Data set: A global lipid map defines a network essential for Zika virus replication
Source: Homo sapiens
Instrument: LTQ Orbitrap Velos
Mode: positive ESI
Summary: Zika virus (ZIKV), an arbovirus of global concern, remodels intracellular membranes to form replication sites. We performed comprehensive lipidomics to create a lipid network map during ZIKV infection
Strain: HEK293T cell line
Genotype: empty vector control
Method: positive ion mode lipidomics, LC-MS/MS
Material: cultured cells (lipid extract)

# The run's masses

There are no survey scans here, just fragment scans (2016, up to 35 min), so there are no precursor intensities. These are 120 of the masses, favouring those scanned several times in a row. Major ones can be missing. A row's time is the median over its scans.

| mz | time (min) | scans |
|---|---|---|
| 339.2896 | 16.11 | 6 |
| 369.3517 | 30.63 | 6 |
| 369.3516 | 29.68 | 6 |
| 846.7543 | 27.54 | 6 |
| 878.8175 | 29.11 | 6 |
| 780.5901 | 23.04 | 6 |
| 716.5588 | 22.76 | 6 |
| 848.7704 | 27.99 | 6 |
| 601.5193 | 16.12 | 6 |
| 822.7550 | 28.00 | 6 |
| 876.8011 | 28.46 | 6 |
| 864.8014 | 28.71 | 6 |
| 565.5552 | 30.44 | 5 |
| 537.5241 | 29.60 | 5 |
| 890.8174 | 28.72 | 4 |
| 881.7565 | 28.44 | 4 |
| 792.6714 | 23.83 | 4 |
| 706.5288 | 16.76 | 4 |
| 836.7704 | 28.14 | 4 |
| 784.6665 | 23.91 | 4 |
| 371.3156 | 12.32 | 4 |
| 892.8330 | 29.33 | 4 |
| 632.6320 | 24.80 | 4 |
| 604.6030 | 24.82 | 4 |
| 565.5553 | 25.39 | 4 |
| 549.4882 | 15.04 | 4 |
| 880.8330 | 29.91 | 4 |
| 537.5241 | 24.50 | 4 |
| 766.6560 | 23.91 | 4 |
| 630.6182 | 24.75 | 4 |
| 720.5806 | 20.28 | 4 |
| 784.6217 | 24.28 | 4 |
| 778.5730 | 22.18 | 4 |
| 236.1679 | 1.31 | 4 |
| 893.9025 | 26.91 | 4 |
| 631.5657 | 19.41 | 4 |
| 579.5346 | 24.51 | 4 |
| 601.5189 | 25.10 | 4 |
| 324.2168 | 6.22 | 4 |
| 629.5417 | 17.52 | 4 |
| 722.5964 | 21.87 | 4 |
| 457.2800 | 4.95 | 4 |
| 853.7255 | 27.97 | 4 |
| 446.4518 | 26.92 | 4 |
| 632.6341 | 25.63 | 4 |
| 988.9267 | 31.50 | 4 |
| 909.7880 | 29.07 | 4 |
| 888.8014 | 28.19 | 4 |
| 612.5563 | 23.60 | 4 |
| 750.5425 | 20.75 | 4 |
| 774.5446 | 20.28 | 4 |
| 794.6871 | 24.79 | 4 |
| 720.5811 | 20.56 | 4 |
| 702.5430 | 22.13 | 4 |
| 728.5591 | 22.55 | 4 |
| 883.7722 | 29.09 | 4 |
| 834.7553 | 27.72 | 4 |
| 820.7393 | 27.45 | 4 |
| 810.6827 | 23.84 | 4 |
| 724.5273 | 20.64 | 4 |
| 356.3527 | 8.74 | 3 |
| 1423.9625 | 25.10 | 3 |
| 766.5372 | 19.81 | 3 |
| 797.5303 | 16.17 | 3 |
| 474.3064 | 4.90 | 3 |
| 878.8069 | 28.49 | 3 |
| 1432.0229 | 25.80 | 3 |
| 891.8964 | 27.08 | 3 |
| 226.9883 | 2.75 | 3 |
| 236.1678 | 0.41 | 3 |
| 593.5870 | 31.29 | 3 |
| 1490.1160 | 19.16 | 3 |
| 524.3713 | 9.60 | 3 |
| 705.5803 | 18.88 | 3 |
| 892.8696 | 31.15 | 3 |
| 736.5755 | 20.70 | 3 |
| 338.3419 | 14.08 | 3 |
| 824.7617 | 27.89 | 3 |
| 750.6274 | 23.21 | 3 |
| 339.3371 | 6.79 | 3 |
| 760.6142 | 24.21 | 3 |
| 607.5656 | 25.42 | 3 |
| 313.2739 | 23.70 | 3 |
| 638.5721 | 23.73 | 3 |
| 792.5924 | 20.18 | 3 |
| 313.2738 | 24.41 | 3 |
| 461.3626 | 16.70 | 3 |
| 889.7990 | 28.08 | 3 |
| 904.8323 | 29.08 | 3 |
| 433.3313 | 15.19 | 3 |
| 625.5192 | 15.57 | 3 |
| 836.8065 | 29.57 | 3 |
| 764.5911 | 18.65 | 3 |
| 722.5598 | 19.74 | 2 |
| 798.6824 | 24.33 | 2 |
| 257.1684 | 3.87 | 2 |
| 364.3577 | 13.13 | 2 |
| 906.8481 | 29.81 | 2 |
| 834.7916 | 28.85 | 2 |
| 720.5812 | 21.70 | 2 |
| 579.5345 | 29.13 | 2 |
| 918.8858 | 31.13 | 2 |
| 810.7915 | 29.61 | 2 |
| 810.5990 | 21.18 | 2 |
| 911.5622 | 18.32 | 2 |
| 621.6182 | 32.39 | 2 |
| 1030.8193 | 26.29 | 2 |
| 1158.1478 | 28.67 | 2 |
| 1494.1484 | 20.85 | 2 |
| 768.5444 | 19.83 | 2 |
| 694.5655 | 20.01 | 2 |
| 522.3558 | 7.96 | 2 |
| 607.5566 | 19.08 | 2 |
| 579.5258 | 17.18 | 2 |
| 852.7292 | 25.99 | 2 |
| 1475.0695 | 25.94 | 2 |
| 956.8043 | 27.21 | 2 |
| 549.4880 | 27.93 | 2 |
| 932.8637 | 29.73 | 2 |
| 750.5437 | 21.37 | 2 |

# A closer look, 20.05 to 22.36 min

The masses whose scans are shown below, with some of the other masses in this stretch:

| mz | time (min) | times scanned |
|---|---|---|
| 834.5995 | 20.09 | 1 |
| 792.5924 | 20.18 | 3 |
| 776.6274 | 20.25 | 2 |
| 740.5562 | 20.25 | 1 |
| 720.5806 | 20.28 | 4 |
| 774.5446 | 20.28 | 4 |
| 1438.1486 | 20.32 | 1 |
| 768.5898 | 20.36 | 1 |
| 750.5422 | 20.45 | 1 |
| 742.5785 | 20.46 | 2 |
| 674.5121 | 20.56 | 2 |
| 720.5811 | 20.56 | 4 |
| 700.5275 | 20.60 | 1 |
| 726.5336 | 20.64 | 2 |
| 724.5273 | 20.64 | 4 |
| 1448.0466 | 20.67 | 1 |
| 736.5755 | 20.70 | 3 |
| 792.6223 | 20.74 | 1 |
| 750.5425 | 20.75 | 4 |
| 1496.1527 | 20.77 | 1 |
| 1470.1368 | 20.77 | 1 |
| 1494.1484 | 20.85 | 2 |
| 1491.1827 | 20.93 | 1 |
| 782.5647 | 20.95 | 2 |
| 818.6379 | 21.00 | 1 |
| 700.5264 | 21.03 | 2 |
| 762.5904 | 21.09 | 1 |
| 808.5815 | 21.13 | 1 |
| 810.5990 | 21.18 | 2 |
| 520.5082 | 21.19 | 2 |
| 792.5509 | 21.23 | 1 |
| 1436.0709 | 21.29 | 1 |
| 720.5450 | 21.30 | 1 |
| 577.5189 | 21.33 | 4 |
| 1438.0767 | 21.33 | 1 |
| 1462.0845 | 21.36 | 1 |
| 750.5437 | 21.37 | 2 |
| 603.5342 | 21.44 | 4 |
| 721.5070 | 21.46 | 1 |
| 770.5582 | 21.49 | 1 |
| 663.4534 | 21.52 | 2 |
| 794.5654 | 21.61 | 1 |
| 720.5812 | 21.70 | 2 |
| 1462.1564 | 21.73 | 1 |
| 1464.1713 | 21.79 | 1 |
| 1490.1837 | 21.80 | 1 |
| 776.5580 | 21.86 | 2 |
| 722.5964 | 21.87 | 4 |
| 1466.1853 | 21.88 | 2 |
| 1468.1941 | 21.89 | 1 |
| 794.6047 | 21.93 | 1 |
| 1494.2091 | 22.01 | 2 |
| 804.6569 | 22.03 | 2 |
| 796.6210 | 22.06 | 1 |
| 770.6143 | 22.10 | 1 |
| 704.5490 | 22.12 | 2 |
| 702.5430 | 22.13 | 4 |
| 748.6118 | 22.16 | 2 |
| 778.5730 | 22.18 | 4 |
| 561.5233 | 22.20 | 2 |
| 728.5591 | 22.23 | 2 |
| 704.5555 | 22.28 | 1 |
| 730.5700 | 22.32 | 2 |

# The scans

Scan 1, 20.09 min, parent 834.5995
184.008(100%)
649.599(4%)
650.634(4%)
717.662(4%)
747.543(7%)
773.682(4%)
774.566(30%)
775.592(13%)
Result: Best ion formula, uncertain: C48H85NO8P+.

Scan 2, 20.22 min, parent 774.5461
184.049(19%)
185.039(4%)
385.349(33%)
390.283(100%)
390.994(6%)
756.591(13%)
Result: Best ion formula, uncertain: C45H77NO7P+. A better scan would help confirm this.

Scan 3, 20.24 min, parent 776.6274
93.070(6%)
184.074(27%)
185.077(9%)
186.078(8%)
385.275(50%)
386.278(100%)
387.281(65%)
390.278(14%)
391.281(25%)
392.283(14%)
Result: Fragments with one fitting formula: 93.070 C7H9+.

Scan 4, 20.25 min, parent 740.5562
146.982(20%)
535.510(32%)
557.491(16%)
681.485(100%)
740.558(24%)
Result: Tentatively the lipid PC O-32:1 (C40H80NO7P, [M+Na]+).
Peak assignments: 740.558 C40H80NNaO7P+ (precursor); 681.485 C37H71NaO7P+ loss of C3H9N; 557.491 C35H66NaO3+; 535.510 C35H67O3+; 146.982 C2H5NaO4P+

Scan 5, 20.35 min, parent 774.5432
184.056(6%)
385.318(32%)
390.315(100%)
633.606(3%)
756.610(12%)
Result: Composition C45H77NO7P+; not identified further. A better scan would help confirm this.
Peak assignments: 390.315 C21H45NO3P+

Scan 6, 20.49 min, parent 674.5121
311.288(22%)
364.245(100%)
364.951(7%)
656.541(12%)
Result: Best ion formula, uncertain: C37H73NO7P+.

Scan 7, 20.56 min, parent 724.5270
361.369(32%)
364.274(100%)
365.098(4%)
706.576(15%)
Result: Composition C41H75NO7P+; not identified further. Class: Glycerophospholipids. A better scan would help confirm this.

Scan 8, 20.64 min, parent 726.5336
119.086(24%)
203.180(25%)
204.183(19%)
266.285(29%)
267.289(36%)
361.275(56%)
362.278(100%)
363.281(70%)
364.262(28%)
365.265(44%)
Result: Composition C41H75NO7P+; not identified further. What was isolated is the M+2 isotope of that ion.

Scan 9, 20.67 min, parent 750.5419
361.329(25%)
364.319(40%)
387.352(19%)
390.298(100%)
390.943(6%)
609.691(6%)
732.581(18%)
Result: Composition C43H77NO7P+; not identified further. A better scan would help confirm this.

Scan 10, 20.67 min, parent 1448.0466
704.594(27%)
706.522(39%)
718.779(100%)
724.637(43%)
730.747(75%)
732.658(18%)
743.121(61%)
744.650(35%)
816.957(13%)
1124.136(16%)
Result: Composition C82H149N2O14P2+; not identified further. This ion alone may not settle the call. Much of the strong signal is not assigned to this ion.

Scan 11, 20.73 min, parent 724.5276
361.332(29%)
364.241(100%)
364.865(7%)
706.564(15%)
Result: Best ion formula, uncertain: C41H75NO7P+. Class: Glycerophospholipids. A better scan would help confirm this.
Peak assignments: 361.332 C21H45O4+

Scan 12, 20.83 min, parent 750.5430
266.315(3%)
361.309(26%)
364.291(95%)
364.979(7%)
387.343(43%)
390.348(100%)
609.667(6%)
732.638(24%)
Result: Composition C43H77NO7P+; not identified further. A better scan would help confirm this.

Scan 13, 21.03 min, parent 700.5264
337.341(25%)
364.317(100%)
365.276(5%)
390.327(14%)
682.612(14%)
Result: Composition C39H75NO7P+; not identified further. A better scan would help confirm this. Much of the strong signal is not assigned to this ion.

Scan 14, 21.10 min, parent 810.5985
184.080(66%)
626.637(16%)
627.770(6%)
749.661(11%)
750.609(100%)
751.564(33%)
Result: Best ion formula, uncertain: C46H85NO8P+. A better scan would help confirm this.

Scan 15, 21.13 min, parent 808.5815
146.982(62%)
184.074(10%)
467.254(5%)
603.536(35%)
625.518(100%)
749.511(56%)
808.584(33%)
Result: Best ion formula, uncertain: C44H84NNaO8P+. Class: Glycerophospholipids.
Peak assignments: 808.584 C44H84NNaO8P+ (precursor); 749.511 C41H75NaO8P+ loss of C3H9N; 603.536 C39H71O4+; 467.254 C23H41NaO6P+; 146.982 C2H5NaO4P+

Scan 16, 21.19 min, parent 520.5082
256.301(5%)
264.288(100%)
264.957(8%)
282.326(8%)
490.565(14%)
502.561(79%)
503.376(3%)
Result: Composition C34H66NO2+; not identified further. A better scan would help confirm this. Much of the strong signal is not assigned to this ion.

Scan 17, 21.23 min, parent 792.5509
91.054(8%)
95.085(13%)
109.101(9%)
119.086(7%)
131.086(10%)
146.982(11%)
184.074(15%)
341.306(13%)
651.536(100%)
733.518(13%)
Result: Best ion formula, uncertain: C43H80NNaO8P+. Class: Glycerophospholipids.
Peak assignments: 651.536 C39H74NO4P+•; 341.306 C21H41O3+; 146.982 C2H5NaO4P+; 131.086 C10H11+; 119.086 C9H11+; 109.101 C8H13+; 95.085 C7H11+; 91.054 C7H7+

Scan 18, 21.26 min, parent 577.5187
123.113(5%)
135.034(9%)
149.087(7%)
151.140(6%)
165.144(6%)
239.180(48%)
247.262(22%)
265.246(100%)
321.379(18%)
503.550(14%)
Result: Composition C37H69O4+; not identified further. A better scan would help confirm this. Much of the strong signal is not assigned to this ion.

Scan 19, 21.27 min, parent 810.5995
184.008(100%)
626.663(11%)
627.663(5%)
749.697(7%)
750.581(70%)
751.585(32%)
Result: Tentatively the lipid PC 38:4 (C46H84NO8P, [M+H]+). A better scan would help confirm this.
Peak assignments: 750.581 C44H81NO6P+ loss of C2H4O2; 626.663 C44H84N+

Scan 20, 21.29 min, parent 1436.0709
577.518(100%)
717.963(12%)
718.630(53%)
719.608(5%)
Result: Best ion formula, uncertain: C78H153N2O16P2+. This ion alone may not settle the call. Much of the strong signal is not assigned to this ion.

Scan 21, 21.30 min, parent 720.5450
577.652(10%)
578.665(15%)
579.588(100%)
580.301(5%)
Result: Best ion formula, uncertain: C39H77NO8P+. What was isolated is the M+2 isotope of that ion.

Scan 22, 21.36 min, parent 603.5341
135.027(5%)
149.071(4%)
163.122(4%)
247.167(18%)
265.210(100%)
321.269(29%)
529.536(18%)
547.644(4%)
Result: Composition C39H71O4+; not identified further. A better scan would help confirm this. Much of the strong signal is not assigned to this ion.

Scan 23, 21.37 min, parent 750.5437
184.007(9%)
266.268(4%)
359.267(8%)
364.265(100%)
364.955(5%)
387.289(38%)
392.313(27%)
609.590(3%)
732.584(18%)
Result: Best ion formula, uncertain: C43H77NO7P+. Class: Glycerophospholipids.
Peak assignments: 387.289 C25H39O3+; 364.265 C25H34NO+

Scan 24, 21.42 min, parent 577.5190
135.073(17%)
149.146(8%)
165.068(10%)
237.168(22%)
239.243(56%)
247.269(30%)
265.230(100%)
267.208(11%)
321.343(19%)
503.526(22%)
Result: Composition C37H69O4+; not identified further. A better scan would help confirm this. Much of the strong signal is not assigned to this ion.

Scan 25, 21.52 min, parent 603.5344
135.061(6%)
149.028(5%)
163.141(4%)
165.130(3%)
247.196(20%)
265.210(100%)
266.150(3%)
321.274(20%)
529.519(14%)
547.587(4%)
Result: Best ion formula, uncertain: C39H71O4+. Much of the strong signal is not assigned to this ion.

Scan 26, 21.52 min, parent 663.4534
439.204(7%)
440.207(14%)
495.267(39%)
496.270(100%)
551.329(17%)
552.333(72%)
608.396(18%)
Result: Likely Tris(2,4-di-tert-butylphenyl)phosphate, CC(C)(C)c1ccc(OP(=O)(Oc2ccc(C(C)(C)C)cc2C(C)(C)C)Oc2ccc(C(C)(C)C)cc2C(C)(C)C)c(C(C)(C)C)c1 (C42H63O4P, [M+H]+).

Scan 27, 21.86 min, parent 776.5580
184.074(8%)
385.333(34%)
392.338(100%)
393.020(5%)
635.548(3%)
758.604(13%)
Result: Composition C45H79NO7P+; not identified further. A better scan would help confirm this.

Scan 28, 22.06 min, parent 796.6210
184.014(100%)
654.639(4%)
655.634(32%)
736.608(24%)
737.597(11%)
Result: Tentatively the lipid PC 38:2 (C46H88NO8P, [M+H-H2O]+). A better scan would help confirm this.

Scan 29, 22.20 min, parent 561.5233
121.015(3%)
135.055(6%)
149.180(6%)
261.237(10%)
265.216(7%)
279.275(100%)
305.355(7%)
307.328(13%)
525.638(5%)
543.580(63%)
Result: Best ion formula, uncertain: C37H69O3+. A better scan would help confirm this. Much of the strong signal is not assigned to this ion.

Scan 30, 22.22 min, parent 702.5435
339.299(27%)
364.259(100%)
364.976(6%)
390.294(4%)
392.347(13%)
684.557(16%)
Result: Composition C39H77NO7P+; not identified further. A better scan would help confirm this.

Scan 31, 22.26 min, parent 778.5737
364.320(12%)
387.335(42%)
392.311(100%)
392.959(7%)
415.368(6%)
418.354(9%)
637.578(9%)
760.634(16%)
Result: Composition C45H81NO7P+; not identified further. A better scan would help confirm this.

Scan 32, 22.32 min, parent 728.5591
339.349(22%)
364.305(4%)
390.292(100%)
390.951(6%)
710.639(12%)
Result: Tentatively the lipid PE 36:1 (C41H80NO8P, [M+H-H2O]+). A better scan would help confirm this.

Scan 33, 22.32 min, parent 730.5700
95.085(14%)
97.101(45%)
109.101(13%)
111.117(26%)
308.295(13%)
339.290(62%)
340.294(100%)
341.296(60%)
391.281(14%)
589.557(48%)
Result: Fragments with one fitting formula: 111.117 C8H15+, 109.101 C8H13+, 97.101 C7H13+, 95.085 C7H11+.

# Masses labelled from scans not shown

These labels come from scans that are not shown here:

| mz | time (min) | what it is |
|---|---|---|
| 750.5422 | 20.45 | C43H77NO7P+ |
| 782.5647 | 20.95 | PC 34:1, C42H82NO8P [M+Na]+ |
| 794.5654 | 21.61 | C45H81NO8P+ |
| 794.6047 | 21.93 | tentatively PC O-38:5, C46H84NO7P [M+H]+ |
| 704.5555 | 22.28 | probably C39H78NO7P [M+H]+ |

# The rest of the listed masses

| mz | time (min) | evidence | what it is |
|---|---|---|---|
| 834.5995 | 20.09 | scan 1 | tentatively C48H85NO8P+ |
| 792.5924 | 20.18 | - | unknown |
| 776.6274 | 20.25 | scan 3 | unknown |
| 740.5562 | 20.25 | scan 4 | tentatively PC O-32:1, C40H80NO7P [M+Na]+ |
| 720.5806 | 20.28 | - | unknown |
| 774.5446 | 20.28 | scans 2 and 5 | tentatively C45H77NO7P+ |
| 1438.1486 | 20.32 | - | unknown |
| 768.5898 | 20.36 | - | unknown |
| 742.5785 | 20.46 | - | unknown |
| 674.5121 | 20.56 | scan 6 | tentatively C37H73NO7P+ |
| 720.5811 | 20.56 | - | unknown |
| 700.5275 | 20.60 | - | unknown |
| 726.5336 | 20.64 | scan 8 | perhaps an isotope peak of C41H75NO7P+ |
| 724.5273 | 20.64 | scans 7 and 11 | probably C41H75NO7P+ |
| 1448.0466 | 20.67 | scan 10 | probably C82H149N2O14P2+ (the spectrum may be mixed) |
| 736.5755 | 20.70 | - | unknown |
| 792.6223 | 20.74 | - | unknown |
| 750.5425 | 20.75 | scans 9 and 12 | probably C43H77NO7P+ |
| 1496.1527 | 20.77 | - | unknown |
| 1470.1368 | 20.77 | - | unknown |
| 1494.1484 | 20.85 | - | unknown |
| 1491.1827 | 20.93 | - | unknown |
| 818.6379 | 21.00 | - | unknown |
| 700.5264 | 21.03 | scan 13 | probably C39H75NO7P+ (the spectrum may be mixed) |
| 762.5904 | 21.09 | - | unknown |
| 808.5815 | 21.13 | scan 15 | tentatively C44H84NNaO8P+ |
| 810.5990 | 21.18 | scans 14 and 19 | tentatively PC 38:4, C46H84NO8P [M+H]+ |
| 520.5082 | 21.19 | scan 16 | probably C34H66NO2+ (the spectrum may be mixed) |
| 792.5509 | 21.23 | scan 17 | tentatively C43H80NNaO8P+ |
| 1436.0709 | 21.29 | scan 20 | tentatively C78H153N2O16P2+ (the spectrum may be mixed) |
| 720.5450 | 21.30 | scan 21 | perhaps an isotope peak of C39H77NO8P+ |
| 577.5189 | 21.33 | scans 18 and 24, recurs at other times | probably C37H69O4+ (the spectrum may be mixed) (perhaps background, or a peak's tail) |
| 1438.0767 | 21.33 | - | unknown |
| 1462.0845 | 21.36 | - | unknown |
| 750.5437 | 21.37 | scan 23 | tentatively C43H77NO7P+ |
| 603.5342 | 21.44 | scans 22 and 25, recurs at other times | probably C39H71O4+ (the spectrum may be mixed) (perhaps background, or a peak's tail) |
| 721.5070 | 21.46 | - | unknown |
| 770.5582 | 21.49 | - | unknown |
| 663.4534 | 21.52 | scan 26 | likely Tris(2,4-di-tert-butylphenyl)phosphate, C42H63O4P [M+H]+, usually a lab contaminant |
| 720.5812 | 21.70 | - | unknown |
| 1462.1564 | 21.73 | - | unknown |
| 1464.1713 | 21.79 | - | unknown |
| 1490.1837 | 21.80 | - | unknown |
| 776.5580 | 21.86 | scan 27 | probably C45H79NO7P+ |
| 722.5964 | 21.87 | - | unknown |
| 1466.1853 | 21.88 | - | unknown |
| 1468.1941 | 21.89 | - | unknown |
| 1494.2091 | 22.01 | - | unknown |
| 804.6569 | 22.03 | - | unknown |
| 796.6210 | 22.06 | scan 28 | tentatively PC 38:2, C46H88NO8P [M+H-H2O]+ |
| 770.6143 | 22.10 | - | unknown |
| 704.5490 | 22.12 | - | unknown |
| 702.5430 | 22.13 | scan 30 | probably C39H77NO7P+ |
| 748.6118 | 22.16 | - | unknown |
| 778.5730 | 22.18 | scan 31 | probably C45H81NO7P+ |
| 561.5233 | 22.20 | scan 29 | tentatively C37H69O3+ (the spectrum may be mixed) |
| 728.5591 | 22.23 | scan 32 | tentatively PE 36:1, C41H80NO8P [M+H-H2O]+ |
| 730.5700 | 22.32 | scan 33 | unknown |